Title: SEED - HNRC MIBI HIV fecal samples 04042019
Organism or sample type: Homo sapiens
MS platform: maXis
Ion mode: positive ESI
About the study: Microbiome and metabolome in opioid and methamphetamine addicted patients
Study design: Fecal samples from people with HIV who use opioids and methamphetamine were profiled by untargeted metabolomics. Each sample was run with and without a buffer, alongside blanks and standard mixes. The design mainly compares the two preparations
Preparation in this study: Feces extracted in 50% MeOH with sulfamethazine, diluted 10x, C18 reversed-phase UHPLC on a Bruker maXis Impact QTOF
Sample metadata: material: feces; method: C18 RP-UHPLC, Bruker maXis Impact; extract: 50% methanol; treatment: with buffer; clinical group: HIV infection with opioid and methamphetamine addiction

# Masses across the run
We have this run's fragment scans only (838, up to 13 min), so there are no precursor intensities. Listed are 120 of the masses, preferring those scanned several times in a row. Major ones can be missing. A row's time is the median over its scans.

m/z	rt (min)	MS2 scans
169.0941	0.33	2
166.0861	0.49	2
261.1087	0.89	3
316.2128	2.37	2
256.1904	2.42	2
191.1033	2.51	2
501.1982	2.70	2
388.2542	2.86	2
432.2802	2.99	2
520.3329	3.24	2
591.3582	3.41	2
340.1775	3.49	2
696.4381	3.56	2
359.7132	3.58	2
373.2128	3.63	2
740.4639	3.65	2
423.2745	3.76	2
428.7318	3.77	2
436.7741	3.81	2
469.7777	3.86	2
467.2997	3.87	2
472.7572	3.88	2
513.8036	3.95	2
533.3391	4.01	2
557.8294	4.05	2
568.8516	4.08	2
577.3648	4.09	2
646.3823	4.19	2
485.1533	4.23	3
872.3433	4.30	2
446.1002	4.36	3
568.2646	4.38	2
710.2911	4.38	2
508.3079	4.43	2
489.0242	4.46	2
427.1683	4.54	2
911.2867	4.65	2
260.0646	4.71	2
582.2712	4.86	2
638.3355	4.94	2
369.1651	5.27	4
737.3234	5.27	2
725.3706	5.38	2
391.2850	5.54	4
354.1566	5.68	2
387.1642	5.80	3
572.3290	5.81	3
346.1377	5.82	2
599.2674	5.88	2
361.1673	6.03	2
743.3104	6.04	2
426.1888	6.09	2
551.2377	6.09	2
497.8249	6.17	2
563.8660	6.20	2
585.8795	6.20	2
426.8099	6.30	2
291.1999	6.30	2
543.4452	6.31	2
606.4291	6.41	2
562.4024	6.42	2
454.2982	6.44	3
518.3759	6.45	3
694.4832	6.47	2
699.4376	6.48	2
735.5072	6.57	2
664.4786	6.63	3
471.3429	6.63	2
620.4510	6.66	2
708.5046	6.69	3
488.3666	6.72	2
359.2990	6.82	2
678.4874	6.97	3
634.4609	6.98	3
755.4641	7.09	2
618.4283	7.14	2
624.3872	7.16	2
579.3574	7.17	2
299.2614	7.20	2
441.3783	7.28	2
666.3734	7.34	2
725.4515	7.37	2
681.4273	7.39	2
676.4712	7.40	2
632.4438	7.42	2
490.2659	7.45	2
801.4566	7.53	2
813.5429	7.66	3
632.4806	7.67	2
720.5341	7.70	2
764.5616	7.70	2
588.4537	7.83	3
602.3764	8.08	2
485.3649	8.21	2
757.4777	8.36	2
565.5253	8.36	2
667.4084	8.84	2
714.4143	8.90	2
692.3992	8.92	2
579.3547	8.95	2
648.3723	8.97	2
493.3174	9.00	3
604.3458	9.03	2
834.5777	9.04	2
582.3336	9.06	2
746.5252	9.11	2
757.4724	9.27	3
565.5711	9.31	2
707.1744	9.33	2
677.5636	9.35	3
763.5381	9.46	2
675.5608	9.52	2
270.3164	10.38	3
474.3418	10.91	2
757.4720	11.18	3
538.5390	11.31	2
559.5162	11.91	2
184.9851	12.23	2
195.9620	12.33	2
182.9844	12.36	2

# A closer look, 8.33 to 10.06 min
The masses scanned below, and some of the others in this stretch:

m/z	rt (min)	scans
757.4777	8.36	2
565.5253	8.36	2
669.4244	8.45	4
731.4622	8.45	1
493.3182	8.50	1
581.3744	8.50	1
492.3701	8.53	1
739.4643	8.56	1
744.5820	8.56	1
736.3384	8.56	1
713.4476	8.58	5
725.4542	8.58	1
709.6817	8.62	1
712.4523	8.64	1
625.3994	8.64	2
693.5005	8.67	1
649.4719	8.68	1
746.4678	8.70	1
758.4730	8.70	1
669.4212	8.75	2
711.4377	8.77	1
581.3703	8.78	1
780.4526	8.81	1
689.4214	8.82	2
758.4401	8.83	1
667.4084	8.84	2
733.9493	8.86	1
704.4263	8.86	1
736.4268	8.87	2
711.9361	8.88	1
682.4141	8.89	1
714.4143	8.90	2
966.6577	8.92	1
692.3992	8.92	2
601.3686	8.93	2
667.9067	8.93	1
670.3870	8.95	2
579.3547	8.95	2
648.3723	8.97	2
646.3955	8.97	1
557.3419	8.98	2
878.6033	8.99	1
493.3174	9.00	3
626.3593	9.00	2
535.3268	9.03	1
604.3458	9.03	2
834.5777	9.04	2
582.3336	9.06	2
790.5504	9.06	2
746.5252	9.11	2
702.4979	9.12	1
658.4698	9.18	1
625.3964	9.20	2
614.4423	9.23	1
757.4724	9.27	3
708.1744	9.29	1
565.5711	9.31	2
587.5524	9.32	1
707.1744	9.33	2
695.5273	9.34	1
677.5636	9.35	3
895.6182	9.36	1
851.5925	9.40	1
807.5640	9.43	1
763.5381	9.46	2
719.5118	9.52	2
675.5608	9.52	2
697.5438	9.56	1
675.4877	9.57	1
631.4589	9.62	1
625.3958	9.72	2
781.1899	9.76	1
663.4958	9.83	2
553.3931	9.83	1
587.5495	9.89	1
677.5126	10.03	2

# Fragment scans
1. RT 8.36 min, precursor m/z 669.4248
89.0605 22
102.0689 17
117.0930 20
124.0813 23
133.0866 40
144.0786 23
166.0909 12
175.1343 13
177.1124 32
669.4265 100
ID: Low-mass fragments fit 89.0605 C4H9O2+. Commonly read as 89.0605 (polyethylene glycol unit), though other structures fit.

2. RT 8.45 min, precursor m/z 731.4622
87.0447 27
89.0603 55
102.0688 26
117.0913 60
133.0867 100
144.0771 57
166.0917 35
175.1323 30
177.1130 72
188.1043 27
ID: Low-mass fragments fit 117.0913 C6H13O2+, 89.0603 C4H9O2+, 87.0447 C4H7O2+. Commonly read as 89.0603 (polyethylene glycol unit), though other structures fit.

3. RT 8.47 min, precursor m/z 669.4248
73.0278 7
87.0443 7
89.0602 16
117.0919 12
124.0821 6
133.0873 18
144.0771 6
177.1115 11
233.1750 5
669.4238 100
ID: Low-mass fragments fit 89.0602 C4H9O2+, 87.0443 C4H7O2+, 73.0278 C3H5O2+. Commonly read as 89.0602 (polyethylene glycol unit), though other structures fit.

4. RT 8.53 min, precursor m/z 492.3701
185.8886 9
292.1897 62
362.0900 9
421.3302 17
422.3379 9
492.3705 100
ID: Ranked ion formulas (unconfirmed): C29H50NO5+ 0.19.

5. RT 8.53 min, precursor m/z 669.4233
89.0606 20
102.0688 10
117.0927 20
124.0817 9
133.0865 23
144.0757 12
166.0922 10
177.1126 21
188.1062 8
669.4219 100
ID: Low-mass fragments fit 144.0757 C5H10N3O2+.

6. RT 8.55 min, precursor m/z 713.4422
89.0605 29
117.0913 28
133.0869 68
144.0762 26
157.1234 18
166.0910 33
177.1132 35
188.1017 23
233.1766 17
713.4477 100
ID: Low-mass fragments fit 144.0762 C5H10N3O2+, 117.0913 C6H13O2+, 89.0605 C4H9O2+. Commonly read as 89.0605 (polyethylene glycol unit), though other structures fit.

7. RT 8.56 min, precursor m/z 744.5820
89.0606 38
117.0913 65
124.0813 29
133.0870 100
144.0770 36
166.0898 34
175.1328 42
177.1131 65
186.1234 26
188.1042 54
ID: Tentative composition C38H82NO12+.

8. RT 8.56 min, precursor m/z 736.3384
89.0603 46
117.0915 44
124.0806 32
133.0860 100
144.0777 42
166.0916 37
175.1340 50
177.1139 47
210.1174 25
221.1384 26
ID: Low-mass fragments fit 117.0915 C6H13O2+, 89.0603 C4H9O2+. Commonly read as 89.0603 (polyethylene glycol unit), though other structures fit.

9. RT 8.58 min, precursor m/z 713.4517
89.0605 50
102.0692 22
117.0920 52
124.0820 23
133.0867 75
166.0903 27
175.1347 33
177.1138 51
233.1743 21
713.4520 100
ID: Low-mass fragments fit 89.0605 C4H9O2+. Commonly read as 89.0605 (polyethylene glycol unit), though other structures fit.

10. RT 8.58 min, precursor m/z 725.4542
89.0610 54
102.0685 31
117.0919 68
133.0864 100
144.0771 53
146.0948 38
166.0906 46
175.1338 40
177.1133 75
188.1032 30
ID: Unassigned.

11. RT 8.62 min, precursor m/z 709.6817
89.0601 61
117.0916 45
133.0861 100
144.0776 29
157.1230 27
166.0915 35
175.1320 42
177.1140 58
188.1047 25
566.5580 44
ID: Low-mass fragments fit 157.1230 C9H17O2+, 117.0916 C6H13O2+, 89.0601 C4H9O2+. Commonly read as 89.0601 (polyethylene glycol unit), though other structures fit.

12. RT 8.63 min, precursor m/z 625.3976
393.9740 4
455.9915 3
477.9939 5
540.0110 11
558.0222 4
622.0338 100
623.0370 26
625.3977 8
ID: Tentative composition C34H57O10+. The call may need more than this one scan. Some main peaks are unassigned, so the spectrum may be mixed.

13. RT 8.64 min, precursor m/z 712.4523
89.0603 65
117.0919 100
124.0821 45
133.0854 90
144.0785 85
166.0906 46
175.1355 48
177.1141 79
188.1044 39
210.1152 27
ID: Low-mass fragments fit 89.0603 C4H9O2+. Commonly read as 89.0603 (polyethylene glycol unit), though other structures fit.

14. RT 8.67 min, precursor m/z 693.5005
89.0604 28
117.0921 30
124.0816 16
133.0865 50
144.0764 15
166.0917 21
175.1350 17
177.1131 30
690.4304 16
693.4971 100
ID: Low-mass fragments fit 89.0604 C4H9O2+. Commonly read as 89.0604 (polyethylene glycol unit), though other structures fit.

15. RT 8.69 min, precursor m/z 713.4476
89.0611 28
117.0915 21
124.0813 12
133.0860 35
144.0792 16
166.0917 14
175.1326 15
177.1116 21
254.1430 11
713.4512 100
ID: Low-mass fragments fit 117.0915 C6H13O2+.

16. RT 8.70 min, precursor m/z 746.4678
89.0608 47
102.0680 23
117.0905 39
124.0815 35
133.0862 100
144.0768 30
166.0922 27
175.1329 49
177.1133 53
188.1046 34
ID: Not annotated.

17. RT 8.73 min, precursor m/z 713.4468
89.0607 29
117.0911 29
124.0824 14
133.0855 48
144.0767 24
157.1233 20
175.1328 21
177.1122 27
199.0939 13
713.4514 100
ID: Low-mass fragments fit 117.0911 C6H13O2+.

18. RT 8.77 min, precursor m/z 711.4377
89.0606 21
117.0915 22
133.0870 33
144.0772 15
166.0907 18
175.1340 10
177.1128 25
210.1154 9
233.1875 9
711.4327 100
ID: Low-mass fragments fit 117.0915 C6H13O2+.

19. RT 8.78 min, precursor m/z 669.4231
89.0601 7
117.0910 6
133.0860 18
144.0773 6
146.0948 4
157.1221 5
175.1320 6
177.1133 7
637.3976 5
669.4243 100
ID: Losses from the precursor: CH4O to 637.3976. Low-mass fragments fit 117.0910 C6H13O2+, 89.0601 C4H9O2+. Commonly read as 89.0601 (polyethylene glycol unit), though other structures fit.

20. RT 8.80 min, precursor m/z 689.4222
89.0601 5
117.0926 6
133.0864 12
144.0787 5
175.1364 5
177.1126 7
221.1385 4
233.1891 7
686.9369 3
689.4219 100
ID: Low-mass fragments fit 89.0601 C4H9O2+. Commonly read as 89.0601 (polyethylene glycol unit), though other structures fit.

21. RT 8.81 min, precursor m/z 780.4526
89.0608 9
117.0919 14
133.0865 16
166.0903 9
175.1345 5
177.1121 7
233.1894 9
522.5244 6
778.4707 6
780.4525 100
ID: Not annotated.

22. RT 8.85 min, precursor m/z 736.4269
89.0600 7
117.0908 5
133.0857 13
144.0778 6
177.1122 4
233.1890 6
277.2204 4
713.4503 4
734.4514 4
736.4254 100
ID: Tentative composition C39H62NO12+.
Chance of each structure for C39H61NO12 [M+H]+: CC(C)OCCOCCOCCOCCOCCOCCOCCOCCOCCOCCCNC(=O)OCC1c2ccccc2-c2ccccc21 (0.08); CCCCOCCOCCOCCOCCOCCOCCOCCOCCOCCOCCNC(=O)OCC1c2ccccc2-c2ccccc21 (0.07); CC(C)OCCOCCOCCOCCOCCOCCOCCOCCOCCOCCN(C)C(=O)OCC1c2ccccc2-c2ccccc21 (0.04); something else (0.81)
Peak formulas, by exact mass: 89.0600 C4H9O2+; 117.0908 C6H13O2+; 233.1890 C16H25O+; 736.4254 C39H62NO12+ precursor

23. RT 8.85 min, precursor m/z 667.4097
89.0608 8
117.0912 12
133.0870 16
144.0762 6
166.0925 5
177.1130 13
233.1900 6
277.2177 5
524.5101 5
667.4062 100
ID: Low-mass fragments fit 144.0762 C5H10N3O2+, 117.0912 C6H13O2+.

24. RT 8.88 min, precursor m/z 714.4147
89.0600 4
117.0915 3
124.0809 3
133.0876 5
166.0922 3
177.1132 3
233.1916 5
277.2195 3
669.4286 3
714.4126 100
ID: Low-mass fragments fit 117.0915 C6H13O2+, 89.0600 C4H9O2+. Commonly read as 89.0600 (polyethylene glycol unit), though other structures fit.

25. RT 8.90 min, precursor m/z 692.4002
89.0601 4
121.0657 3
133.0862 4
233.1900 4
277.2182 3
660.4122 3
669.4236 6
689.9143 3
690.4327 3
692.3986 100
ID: Low-mass fragments fit 89.0601 C4H9O2+. Commonly read as 89.0601 (polyethylene glycol unit), though other structures fit.

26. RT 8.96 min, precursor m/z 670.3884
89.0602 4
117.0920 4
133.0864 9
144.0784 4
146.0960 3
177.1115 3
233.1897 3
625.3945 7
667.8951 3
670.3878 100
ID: Low-mass fragments fit 146.0960 C10H12N+, 89.0602 C4H9O2+. Commonly read as 89.0602 (polyethylene glycol unit), though other structures fit.

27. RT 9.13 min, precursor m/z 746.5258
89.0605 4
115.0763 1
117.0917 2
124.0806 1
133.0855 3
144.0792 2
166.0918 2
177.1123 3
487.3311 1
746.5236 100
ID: Low-mass fragments fit 117.0917 C6H13O2+, 89.0605 C4H9O2+. Commonly read as 89.0605 (polyethylene glycol unit), though other structures fit.

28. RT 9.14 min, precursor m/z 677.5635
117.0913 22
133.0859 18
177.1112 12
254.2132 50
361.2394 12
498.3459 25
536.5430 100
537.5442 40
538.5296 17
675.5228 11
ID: Losses from the precursor: C2H8NO4P to 536.5430. Low-mass fragments fit 117.0913 C6H13O2+.

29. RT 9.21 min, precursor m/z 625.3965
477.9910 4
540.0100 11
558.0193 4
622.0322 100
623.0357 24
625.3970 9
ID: Tentative composition C34H57O10+. The call may need more than this one scan. Some main peaks are unassigned, so the spectrum may be mixed.

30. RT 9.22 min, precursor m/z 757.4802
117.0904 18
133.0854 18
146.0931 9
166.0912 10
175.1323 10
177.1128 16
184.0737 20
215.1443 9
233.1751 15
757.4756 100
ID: Unassigned.

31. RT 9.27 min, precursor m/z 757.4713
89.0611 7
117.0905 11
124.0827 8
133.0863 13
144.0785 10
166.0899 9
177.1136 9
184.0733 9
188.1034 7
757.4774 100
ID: Unassigned.

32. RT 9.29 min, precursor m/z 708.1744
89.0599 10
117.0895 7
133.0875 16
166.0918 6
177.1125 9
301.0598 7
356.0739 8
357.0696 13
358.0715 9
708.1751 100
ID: Low-mass fragments fit 89.0599 C4H9O2+. Commonly read as 89.0599 (polyethylene glycol unit), though other structures fit.

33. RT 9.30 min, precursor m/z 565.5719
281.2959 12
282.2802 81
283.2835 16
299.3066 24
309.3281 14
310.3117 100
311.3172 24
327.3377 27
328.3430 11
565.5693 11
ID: [M+H]+ of C36H72N2O2; probably N-[2-(hexadecanoylamino)ethyl]octadecanamide, CCCCCCCCCCCCCCCCCC(=O)NCCNC(=O)CCCCCCCCCCCCCCC or a near isomer.
Peak formulas, by exact mass: 281.2959 C18H37N2+; 282.2802 C18H36NO+; 299.3066 C18H39N2O+; 310.3117 C20H40NO+; 327.3377 C20H43N2O+; 565.5693 C36H73N2O2+ precursor

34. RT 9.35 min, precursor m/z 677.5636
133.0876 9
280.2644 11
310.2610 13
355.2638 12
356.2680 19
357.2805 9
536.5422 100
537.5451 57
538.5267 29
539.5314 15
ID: Likely the lipid PE-Cer 35:0;O2 (C37H77N2O6P, [M+H]+).
Peak formulas, by exact mass: 280.2644 C18H34NO+; 355.2638 C24H35O2+; 536.5422 C35H70NO2+

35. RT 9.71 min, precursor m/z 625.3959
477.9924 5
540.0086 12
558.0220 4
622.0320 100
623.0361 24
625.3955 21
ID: Tentative composition C32H58NaO10+. This ion alone may not settle the call. Some main peaks are unassigned, so the spectrum may be mixed.

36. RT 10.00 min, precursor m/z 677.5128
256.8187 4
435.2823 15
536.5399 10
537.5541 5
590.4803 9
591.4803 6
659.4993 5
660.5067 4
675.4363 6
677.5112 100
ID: C37H70N2NaO7+; most likely C37H70N2O7 as [M+Na]+. No structure assigned. A better scan would help confirm this.
Chance of each structure for C37H70N2O7 [M+Na]+: CC(C)CCCCCCCCCCCC(=O)OC(CCCCCCCCCCCC(C)C)CC(=O)NCC(=O)NC(CO)C(=O)O (0.35); NAGlySer 15:0/17:0, CCCCCCCCCCCCCCC(=O)OC(CCCCCCCC)CCCCCCCC(=O)NCC(=O)NC(CO)C(=O)O (0.05); CCCC(C)CCCCCCCCCC(CC(=O)NCC(=O)NC(CO)C(=O)O)OC(=O)CCCCCCCCCCCC(C)C (0.03); something else (0.57)
Peak formulas, by exact mass: 435.2823 C22H40N2NaO5+; 536.5399 C35H70NO2+; 590.4803 C36H64NO5+; 659.4993 C37H68N2NaO6+ loss of H2O; 660.5067 C37H69N2NaO6+•; 677.5112 C37H70N2NaO7+ precursor

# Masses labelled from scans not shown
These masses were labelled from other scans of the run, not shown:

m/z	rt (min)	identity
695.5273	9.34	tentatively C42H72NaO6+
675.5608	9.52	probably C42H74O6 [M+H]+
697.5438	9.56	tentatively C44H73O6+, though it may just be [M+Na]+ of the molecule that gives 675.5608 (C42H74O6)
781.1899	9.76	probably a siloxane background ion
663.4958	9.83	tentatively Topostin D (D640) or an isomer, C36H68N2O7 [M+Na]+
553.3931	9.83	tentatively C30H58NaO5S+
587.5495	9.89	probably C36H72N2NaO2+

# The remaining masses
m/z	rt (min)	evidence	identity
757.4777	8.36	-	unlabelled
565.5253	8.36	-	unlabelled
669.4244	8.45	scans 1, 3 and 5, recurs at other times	unlabelled (perhaps background, or a peak's tail)
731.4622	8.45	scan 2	unlabelled
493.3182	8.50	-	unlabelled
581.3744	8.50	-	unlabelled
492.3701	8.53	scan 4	unlabelled
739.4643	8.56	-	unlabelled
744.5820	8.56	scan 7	tentatively C38H82NO12+
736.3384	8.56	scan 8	unlabelled
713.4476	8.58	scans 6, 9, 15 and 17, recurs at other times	unlabelled (perhaps background, or a peak's tail)
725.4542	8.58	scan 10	unlabelled
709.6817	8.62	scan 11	unlabelled
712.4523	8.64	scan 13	unlabelled
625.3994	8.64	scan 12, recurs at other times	tentatively C34H57O10+ (the spectrum may be mixed) (perhaps background, or a peak's tail)
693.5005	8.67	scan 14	unlabelled
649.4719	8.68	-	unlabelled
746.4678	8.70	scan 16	unlabelled
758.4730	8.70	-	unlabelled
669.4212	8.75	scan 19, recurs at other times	unlabelled (perhaps background, or a peak's tail)
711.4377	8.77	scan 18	unlabelled
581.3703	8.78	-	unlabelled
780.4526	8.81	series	likely a PEG-type polymer or detergent, one of a series with steps of C2H4O
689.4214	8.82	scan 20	unlabelled
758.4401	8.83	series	likely a PEG-type polymer or detergent, one of a series with steps of C2H4O
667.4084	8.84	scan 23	unlabelled
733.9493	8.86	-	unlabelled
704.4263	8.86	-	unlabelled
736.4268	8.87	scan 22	tentatively C39H62NO12+, in a PEG-type series, so probably a contaminant
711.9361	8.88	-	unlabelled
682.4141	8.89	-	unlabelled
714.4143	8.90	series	likely a PEG-type polymer or detergent, one of a series with steps of C2H4O
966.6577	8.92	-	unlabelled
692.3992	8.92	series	likely a PEG-type polymer or detergent, one of a series with steps of C2H4O
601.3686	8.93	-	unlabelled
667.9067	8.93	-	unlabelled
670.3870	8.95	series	likely a PEG-type polymer or detergent, one of a series with steps of C2H4O
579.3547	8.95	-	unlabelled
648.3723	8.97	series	likely a PEG-type polymer or detergent, one of a series with steps of C2H4O
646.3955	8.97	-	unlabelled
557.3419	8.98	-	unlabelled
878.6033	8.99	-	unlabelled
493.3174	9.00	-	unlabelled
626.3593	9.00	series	likely a PEG-type polymer or detergent, one of a series with steps of C2H4O
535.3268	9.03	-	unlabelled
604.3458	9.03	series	likely a PEG-type polymer or detergent, one of a series with steps of C2H4O
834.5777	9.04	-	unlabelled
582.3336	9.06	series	likely a PEG-type polymer or detergent, one of a series with steps of C2H4O
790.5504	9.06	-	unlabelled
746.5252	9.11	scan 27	unlabelled
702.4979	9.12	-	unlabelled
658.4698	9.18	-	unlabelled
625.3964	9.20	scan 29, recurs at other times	tentatively C34H57O10+ (the spectrum may be mixed) (perhaps background, or a peak's tail)
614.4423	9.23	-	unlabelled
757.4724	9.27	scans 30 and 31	unlabelled
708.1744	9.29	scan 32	unlabelled
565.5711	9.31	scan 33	likely N-[2-(hexadecanoylamino)ethyl]octadecanamide or an isomer, C36H72N2O2 [M+H]+, usually a lab contaminant
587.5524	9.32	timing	probably [M+Na]+ of the molecule that gives 565.5711 (likely N-[2-(hexadecanoylamino)ethyl]octadecanamide or an isomer), usually a lab contaminant
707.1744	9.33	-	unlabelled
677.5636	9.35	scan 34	likely PE-Cer 35:0;O2, C37H77N2O6P [M+H]+
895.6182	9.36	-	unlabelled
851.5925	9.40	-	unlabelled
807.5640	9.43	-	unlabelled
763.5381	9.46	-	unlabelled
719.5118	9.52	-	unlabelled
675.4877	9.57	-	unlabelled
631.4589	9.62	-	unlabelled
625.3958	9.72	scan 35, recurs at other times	tentatively C32H58NaO10+ (the spectrum may be mixed) (perhaps background, or a peak's tail)
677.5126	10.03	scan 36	probably C37H70N2O7 [M+Na]+

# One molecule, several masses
- At 9.31 min, 2 masses probably come from one molecule, likely N-[2-(hexadecanoylamino)ethyl]octadecanamide or an isomer (C36H72N2O2), usually a lab contaminant: 565.5711 [M+H]+ and 587.5524 [M+Na]+.